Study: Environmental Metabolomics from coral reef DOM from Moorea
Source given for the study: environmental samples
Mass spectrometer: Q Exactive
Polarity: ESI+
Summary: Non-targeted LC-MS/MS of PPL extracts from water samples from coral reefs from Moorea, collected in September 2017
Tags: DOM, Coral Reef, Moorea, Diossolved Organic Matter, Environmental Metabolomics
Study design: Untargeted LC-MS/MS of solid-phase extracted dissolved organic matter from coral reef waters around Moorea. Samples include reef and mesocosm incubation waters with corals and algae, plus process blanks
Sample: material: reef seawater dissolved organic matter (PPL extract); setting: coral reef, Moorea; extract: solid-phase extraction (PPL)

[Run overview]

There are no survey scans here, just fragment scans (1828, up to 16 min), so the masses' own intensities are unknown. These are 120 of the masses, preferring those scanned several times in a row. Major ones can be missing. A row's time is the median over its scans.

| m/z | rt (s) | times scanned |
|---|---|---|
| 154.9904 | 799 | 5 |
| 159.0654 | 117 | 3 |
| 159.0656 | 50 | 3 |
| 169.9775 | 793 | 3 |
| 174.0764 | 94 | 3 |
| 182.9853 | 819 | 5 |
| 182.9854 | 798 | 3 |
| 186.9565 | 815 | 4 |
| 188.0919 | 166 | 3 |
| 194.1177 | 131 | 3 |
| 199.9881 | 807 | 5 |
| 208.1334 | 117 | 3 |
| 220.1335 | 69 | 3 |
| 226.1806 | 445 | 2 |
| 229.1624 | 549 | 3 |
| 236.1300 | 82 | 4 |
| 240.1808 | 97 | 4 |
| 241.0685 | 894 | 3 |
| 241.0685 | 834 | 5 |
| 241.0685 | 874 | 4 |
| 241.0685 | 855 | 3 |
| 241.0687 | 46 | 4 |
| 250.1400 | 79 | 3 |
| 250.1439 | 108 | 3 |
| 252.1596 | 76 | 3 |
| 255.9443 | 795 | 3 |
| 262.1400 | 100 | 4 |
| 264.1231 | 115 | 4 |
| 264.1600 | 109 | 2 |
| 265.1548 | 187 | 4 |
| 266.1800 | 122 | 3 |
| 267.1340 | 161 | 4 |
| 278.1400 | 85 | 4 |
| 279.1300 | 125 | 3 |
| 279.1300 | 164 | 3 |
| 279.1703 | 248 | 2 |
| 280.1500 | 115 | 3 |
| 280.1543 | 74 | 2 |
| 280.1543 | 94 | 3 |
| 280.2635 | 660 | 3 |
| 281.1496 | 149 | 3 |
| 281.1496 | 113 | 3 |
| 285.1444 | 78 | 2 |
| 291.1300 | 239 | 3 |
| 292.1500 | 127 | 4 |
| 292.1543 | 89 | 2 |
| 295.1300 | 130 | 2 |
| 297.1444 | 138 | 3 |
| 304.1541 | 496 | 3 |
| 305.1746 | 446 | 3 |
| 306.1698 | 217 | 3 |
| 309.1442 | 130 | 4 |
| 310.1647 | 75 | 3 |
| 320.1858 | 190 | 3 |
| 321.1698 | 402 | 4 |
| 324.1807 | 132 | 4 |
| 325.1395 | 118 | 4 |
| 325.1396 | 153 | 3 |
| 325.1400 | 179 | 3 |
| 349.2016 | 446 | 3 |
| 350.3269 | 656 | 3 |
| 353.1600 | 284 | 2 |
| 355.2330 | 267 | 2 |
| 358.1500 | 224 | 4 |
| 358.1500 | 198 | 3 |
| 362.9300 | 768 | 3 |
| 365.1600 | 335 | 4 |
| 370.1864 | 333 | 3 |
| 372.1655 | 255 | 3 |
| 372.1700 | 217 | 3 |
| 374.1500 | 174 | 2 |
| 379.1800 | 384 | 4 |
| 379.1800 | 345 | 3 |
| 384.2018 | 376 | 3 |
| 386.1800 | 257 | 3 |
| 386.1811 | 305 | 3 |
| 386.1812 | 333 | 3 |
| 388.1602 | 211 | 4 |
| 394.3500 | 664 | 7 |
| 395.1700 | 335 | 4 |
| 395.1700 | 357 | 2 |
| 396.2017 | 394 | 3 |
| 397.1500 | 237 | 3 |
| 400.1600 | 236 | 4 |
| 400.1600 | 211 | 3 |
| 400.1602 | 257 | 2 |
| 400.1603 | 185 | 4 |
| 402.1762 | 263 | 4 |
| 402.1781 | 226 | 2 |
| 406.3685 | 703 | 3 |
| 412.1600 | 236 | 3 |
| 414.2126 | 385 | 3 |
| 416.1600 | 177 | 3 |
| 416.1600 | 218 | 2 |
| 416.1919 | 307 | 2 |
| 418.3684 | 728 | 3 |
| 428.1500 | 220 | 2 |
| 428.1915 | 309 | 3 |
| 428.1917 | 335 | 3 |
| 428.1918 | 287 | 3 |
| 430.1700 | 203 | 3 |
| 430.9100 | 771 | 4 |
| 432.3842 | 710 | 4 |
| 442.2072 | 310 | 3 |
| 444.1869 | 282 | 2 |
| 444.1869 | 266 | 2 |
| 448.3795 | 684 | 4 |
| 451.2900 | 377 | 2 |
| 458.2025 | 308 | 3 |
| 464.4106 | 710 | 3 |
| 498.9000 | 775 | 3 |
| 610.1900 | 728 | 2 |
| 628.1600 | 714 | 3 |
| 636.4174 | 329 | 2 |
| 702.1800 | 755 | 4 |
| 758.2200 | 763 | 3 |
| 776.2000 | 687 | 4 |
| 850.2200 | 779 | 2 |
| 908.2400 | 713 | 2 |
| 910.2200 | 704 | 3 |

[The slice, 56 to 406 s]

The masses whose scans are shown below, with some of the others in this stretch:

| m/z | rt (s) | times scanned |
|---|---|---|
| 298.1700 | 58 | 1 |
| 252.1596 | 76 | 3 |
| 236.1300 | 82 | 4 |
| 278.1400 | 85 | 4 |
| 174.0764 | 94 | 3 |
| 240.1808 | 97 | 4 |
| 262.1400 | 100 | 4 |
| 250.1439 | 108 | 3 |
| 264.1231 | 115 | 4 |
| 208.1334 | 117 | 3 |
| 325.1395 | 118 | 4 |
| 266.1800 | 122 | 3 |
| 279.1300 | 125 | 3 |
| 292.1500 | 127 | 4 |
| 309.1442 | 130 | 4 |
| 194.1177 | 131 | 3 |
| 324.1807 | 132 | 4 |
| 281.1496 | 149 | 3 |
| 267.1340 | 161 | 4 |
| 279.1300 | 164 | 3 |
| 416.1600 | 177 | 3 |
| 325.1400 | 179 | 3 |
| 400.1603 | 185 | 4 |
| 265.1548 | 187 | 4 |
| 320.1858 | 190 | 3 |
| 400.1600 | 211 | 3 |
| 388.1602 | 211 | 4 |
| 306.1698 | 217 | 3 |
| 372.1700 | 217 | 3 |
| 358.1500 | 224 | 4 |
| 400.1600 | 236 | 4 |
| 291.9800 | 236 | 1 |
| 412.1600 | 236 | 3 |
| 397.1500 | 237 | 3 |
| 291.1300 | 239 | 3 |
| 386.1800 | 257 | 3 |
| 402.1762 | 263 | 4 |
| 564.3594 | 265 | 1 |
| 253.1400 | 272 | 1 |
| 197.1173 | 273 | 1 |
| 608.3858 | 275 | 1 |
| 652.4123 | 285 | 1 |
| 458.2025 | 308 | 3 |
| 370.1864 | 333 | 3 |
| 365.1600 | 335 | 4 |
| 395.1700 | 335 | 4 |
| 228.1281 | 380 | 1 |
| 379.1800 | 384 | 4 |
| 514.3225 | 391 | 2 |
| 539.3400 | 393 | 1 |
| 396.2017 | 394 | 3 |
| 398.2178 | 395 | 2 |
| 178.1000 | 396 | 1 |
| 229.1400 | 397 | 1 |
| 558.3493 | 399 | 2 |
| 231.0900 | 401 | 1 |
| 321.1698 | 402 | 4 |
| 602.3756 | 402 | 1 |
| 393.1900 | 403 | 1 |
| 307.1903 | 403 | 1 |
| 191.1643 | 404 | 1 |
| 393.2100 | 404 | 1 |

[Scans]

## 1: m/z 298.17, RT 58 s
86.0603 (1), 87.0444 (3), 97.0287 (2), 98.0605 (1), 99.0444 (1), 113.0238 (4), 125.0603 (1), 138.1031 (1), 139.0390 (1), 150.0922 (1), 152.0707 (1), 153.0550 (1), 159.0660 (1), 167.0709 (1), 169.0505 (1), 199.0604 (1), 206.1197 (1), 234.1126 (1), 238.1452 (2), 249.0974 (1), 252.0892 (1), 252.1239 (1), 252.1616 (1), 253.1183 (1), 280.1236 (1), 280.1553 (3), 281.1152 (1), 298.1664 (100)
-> Small ions: 150.0922 C9H12NO+, 98.0605 C5H8NO+, 97.0287 C5H5O2+, 87.0444 C4H7O2+, 86.0603 C4H8NO+.

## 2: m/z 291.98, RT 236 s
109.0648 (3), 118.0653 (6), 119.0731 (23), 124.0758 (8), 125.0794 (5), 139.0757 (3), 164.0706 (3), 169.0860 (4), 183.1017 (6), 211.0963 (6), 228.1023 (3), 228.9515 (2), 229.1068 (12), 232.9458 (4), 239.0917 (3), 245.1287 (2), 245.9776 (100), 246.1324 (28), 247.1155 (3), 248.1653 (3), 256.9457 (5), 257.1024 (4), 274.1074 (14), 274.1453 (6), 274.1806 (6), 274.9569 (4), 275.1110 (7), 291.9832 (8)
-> Unknown.

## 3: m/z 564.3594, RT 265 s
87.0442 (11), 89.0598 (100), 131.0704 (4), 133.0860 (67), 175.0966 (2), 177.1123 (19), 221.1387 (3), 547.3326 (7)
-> Putatively dodecaethylene glycol (C24H50O13, [M+NH4]+): OCCOCCOCCOCCOCCOCCOCCOCCOCCOCCOCCOCCO A positional isomer or stereoisomer could give the same spectrum. Class: Organic oxygen compounds / Organooxygen compounds.
Fragment ions: m/z 547.3326 C24H51O13+ loss of NH3 | m/z 221.1387 C10H21O5+ (*CCOCCOCCOCCOCCO) | m/z 177.1123 C8H17O4+ (*CCOCCOCCOCCO) | m/z 175.0966 C8H15O4+ | m/z 133.0860 C6H13O3+ (*CCOCCOCCO) | m/z 131.0704 C6H11O3+ | m/z 89.0598 C4H9O2+ (*CCOCCO) | m/z 87.0442 C4H7O2+

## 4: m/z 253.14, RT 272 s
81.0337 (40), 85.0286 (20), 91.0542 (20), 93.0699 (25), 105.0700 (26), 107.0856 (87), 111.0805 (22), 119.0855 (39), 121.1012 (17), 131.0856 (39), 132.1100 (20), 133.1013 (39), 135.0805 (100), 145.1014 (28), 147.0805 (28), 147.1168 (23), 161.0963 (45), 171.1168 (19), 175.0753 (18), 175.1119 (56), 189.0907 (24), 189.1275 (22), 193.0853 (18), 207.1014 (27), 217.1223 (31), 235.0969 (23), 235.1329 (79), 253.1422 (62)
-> Small ions: 111.0805 C7H11O+, 85.0286 C4H5O2+.

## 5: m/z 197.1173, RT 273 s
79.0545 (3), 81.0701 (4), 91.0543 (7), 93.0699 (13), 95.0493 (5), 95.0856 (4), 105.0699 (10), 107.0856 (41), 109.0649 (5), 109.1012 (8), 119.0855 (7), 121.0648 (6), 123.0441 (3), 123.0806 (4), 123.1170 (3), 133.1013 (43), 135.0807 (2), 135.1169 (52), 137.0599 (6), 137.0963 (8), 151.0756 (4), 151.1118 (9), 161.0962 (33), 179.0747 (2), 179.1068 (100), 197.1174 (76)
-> Level 2: Loliolide | C11H16O3 | [M+H]+ | CC1(C)CC(O)CC2(C)OC(=O)C=C12 Stereochemistry is not determined. Class: Organoheterocyclic compounds > Benzofurans.
Fragment ions: m/z 197.1174 precursor | m/z 179.1068 C11H15O2+ loss of H2O | m/z 161.0962 C11H13O+ loss of 2 H2O | m/z 151.1118 C10H15O+ loss of CH2O2 | m/z 151.0756 C9H11O2+ loss of C2H6O | m/z 137.0963 C9H13O+ loss of C2H4O2 | m/z 137.0599 C8H9O2+ loss of C3H8O | m/z 135.1169 C10H15+ loss of CH2O3 | m/z 135.0807 C9H11O+ loss of C2H6O2 | m/z 133.1013 C10H13+ loss of CH2O2 + H2O | m/z 123.1170 C9H15+ loss of C2H2O3 | m/z 123.0806 C8H11O+ loss of C3H6O2 | m/z 123.0441 C7H7O2+ loss of C4H10O | m/z 121.0648 C8H9O+ loss of C3H8O2 | m/z 119.0855 C9H11+ loss of C2H6O3 | m/z 109.1012 C8H13+ loss of C3H4O3 | m/z 109.0649 C7H9O+ loss of C4H8O2 | m/z 107.0856 C8H11+ loss of C3H6O3 | m/z 105.0699 C8H9+ loss of C3H8O3 | m/z 95.0856 C7H11+ | m/z 95.0493 C6H7O+ | m/z 93.0699 C7H9+ | m/z 91.0543 C7H7+ | m/z 81.0701 C6H9+ | m/z 79.0545 C6H7+

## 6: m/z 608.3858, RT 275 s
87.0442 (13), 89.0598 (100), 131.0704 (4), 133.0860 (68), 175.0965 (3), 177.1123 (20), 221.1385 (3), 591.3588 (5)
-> Level 3: C26H54O14 | [M+NH4]+ | HO-PEG13-OH or isomer | OCCOCCOCCOCCOCCOCCOCCOCCOCCOCCOCCOCCOCCO.
Fragment ions: m/z 221.1385 C10H21O5+ | m/z 177.1123 C8H17O4+ | m/z 133.0860 C6H13O3+ | m/z 89.0598 C4H9O2+ | m/z 87.0442 C4H7O2+

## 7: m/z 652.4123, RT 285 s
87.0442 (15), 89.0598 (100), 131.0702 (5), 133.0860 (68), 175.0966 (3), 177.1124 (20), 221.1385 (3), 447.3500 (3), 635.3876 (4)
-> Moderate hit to HO-PEG14-OH, OCCOCCOCCOCCOCCOCCOCCOCCOCCOCCOCCOCCOCCOCCO; C28H58O15 as [M+NH4]+. The formula is firmer than the structure.
Fragment ions: m/z 635.3876 C28H59O15+ loss of NH3 | m/z 221.1385 C10H21O5+ | m/z 177.1124 C8H17O4+ | m/z 175.0966 C8H15O4+ | m/z 133.0860 C6H13O3+ | m/z 131.0702 C6H11O3+ | m/z 89.0598 C4H9O2+ | m/z 87.0442 C4H7O2+

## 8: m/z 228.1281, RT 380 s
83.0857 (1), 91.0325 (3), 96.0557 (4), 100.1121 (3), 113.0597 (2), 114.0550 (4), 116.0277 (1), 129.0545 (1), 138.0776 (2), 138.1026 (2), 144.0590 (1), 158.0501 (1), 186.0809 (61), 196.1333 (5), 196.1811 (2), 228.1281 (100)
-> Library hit: Ametryn; C9H17N5S; [M+H]+; N(c1nc(NCC)nc(SC)n1)C(C)C. (Organoheterocyclic compounds / Triazines).
Fragment ions: m/z 228.1281 precursor | m/z 186.0809 C6H12N5S+ loss of C3H6 | m/z 144.0590 C5H10N3S+ loss of C4H8N2 | m/z 138.1026 C7H12N3+ loss of C2H6N2S | m/z 138.0776 C5H8N5+ loss of C4H10S | m/z 116.0277 C3H6N3S+ | m/z 96.0557 C4H6N3+ | m/z 91.0325 C2H7N2S+

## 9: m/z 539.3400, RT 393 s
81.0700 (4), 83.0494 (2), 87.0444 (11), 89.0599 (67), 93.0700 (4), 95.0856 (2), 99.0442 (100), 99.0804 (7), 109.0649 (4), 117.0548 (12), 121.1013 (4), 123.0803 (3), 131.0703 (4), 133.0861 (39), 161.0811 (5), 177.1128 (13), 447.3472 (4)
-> Small ions: 133.0861 C6H13O3+, 117.0548 C5H9O3+, 99.0442 C5H7O2+, 89.0599 C4H9O2+, 87.0444 C4H7O2+.

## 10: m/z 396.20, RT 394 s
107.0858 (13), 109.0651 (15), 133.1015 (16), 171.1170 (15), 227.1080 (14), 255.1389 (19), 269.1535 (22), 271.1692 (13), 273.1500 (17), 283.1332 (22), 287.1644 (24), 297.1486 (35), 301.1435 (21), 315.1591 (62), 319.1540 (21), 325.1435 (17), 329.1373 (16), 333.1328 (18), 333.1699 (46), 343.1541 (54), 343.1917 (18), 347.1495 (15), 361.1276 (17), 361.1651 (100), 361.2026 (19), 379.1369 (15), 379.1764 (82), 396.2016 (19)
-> Small ions: 171.1170 C13H15+, 133.1015 C10H13+, 109.0651 C7H9O+, 107.0858 C8H11+.

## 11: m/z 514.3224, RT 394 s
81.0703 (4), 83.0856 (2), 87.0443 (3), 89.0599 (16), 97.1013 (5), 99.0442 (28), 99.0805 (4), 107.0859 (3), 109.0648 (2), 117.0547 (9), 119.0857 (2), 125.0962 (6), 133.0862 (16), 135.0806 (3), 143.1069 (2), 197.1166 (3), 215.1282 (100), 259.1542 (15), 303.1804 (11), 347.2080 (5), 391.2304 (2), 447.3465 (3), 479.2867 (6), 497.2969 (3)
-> Small ions: 133.0862 C6H13O3+, 125.0962 C8H13O+, 117.0547 C5H9O3+, 99.0442 C5H7O2+, 97.1013 C7H13+, 89.0599 C4H9O2+.

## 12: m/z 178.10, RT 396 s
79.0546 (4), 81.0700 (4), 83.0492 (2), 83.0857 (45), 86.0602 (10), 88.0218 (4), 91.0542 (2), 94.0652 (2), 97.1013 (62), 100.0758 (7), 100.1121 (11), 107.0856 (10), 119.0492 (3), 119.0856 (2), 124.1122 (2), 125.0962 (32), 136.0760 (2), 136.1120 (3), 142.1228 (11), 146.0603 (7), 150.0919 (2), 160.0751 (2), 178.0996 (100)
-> Small ions: 142.1228 C8H16NO+, 125.0962 C8H13O+, 107.0856 C8H11+, 100.1121 C6H14N+, 100.0758 C5H10NO+, 97.1013 C7H13+, 86.0602 C4H8NO+, 83.0857 C6H11+.

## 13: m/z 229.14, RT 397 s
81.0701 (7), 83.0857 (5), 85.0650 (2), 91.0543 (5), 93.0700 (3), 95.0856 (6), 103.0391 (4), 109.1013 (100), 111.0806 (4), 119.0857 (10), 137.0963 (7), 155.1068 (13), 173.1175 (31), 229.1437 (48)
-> No confident match or formula.

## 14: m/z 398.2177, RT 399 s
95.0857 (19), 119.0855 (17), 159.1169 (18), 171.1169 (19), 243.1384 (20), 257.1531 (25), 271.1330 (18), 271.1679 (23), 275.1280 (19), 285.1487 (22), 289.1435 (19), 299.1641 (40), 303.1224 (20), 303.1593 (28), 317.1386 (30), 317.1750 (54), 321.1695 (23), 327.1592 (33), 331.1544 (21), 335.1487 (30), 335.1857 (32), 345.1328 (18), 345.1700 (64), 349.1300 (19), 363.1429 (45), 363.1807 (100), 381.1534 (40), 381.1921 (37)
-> Small ions: 171.1169 C13H15+, 159.1169 C12H15+, 119.0855 C9H11+, 95.0857 C7H11+.

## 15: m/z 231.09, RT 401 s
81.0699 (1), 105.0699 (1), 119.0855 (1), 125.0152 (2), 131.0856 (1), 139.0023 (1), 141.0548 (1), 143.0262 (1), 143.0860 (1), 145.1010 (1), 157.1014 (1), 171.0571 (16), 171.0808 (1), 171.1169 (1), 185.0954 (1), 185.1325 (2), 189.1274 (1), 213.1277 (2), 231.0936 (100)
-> Small ions: 157.1014 C12H13+.

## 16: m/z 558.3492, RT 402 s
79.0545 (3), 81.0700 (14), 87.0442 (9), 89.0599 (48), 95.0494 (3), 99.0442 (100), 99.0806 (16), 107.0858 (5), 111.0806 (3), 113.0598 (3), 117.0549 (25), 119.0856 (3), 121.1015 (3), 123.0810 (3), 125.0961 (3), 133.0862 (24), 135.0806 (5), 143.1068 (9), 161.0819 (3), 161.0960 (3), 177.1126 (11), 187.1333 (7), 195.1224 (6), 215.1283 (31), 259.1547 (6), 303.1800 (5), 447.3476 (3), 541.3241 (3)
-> Small ions: 143.1068 C8H15O2+, 135.0806 C9H11O+, 133.0862 C6H13O3+, 117.0549 C5H9O3+, 107.0858 C8H11+, 99.0806 C6H11O+, 99.0442 C5H7O2+, 89.0599 C4H9O2+, 87.0442 C4H7O2+, 81.0700 C6H9+.

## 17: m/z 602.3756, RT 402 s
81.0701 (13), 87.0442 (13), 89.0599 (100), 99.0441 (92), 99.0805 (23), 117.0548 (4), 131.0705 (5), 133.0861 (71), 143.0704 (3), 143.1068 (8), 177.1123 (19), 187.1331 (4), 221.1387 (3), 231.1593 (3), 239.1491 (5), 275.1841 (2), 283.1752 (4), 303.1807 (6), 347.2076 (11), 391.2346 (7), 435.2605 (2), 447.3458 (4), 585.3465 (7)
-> Small ions: 143.1068 C8H15O2+, 133.0861 C6H13O3+, 99.0805 C6H11O+, 99.0441 C5H7O2+, 89.0599 C4H9O2+, 87.0442 C4H7O2+, 81.0701 C6H9+.

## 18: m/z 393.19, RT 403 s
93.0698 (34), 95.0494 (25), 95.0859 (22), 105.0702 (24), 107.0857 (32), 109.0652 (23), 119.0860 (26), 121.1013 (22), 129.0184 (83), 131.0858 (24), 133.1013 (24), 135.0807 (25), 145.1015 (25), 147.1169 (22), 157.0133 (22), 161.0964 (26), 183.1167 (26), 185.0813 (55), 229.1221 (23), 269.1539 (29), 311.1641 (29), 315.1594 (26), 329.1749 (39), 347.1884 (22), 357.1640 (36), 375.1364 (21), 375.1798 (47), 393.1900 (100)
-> Small ions: 147.1169 C11H15+, 145.1015 C11H13+, 135.0807 C9H11O+, 133.1013 C10H13+, 131.0858 C10H11+, 121.1013 C9H13+, 119.0860 C9H11+, 109.0652 C7H9O+, 107.0857 C8H11+, 105.0702 C8H9+, 95.0859 C7H11+, 95.0494 C6H7O+, 93.0698 C7H9+.

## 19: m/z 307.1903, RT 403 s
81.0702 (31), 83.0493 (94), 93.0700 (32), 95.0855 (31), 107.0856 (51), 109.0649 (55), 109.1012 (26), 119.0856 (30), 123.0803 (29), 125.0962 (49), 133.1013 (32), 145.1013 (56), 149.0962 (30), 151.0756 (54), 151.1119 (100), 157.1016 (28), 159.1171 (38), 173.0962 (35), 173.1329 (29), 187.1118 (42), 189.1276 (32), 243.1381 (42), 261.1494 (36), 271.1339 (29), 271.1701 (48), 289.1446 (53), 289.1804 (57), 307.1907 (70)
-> Small ions: 173.1329 C13H17+, 159.1171 C12H15+, 157.1016 C12H13+, 151.1119 C10H15O+, 149.0962 C10H13O+, 145.1013 C11H13+, 133.1013 C10H13+, 125.0962 C8H13O+, 119.0856 C9H11+, 109.1012 C8H13+, 109.0649 C7H9O+, 107.0856 C8H11+, 95.0855 C7H11+, 93.0700 C7H9+, 83.0493 C5H7O+, 81.0702 C6H9+.

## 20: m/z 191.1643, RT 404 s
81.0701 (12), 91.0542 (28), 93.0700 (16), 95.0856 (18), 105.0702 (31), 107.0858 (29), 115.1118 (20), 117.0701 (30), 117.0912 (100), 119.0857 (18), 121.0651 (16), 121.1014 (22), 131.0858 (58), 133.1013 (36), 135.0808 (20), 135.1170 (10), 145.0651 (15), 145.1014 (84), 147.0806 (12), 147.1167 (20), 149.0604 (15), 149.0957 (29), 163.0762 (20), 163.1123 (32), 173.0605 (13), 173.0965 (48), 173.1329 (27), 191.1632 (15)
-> Small ions: 117.0912 C6H13O2+, 115.1118 C7H15O+.

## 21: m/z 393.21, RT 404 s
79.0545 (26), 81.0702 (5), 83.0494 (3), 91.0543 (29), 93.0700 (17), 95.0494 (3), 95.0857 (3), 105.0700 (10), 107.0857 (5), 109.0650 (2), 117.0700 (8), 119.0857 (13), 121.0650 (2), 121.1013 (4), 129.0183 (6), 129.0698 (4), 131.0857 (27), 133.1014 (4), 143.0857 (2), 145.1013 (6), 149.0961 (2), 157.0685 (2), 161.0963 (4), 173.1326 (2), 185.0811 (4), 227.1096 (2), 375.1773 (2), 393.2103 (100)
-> Small ions: 173.1326 C13H17+, 149.0961 C10H13O+, 145.1013 C11H13+, 143.0857 C11H11+, 133.1014 C10H13+, 131.0857 C10H11+, 129.0698 C10H9+, 121.1013 C9H13+, 121.0650 C8H9O+, 119.0857 C9H11+, 117.0700 C9H9+, 109.0650 C7H9O+, 107.0857 C8H11+, 105.0700 C8H9+, 95.0857 C7H11+, 95.0494 C6H7O+, 93.0700 C7H9+, 91.0543 C7H7+, 83.0494 C5H7O+, 81.0702 C6H9+, 79.0545 C6H7+.

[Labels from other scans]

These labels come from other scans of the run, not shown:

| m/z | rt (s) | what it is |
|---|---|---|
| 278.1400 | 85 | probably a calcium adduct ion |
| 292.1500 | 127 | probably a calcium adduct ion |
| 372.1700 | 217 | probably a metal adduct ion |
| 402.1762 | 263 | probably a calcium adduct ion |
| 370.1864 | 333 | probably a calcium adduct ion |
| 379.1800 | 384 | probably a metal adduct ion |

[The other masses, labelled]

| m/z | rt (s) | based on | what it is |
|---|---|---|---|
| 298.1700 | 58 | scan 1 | unknown |
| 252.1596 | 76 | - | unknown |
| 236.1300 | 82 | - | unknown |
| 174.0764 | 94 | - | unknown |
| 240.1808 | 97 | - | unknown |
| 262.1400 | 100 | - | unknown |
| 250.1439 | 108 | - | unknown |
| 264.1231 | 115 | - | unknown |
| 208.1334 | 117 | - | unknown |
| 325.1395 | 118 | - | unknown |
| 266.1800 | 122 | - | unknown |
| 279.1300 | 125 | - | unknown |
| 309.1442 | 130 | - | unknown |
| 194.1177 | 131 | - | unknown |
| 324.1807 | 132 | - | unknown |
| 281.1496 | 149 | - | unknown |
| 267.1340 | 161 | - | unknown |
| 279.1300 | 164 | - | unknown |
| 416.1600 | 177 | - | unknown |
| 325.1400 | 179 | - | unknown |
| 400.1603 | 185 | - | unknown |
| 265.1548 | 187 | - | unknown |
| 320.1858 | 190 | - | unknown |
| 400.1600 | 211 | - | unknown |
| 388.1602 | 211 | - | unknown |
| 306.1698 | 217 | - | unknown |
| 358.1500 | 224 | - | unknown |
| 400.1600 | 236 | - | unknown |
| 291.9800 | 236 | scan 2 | unknown |
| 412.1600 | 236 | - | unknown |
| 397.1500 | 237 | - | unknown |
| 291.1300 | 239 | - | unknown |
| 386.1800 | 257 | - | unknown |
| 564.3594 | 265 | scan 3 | putatively dodecaethylene glycol, C24H50O13 [M+NH4]+, usually a lab contaminant |
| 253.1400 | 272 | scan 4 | unknown |
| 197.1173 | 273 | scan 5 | putatively Loliolide, C11H16O3 [M+H]+ |
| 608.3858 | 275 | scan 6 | tentatively HO-PEG13-OH or an isomer, C26H54O14 [M+NH4]+, usually a lab contaminant |
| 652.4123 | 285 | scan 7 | tentatively HO-PEG14-OH or an isomer, C28H58O15 [M+NH4]+, usually a lab contaminant |
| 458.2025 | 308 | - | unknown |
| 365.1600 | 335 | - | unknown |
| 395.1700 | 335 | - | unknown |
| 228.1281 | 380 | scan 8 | putatively Ametryn, C9H17N5S [M+H]+ |
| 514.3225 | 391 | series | likely an ethoxylated polymer, in a series 44.026 Da apart in neutral mass |
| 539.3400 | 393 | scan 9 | unknown |
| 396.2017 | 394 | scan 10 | unknown |
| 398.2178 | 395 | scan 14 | unknown |
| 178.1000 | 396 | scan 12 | unknown |
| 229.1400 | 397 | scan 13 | unknown |
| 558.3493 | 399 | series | likely an ethoxylated polymer, in a series 44.026 Da apart in neutral mass |
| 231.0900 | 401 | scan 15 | unknown |
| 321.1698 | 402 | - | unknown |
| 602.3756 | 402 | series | likely an ethoxylated polymer, in a series 44.026 Da apart in neutral mass |
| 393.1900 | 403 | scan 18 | unknown |
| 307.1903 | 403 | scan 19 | unknown |
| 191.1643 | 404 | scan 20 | unknown |
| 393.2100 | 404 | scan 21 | unknown |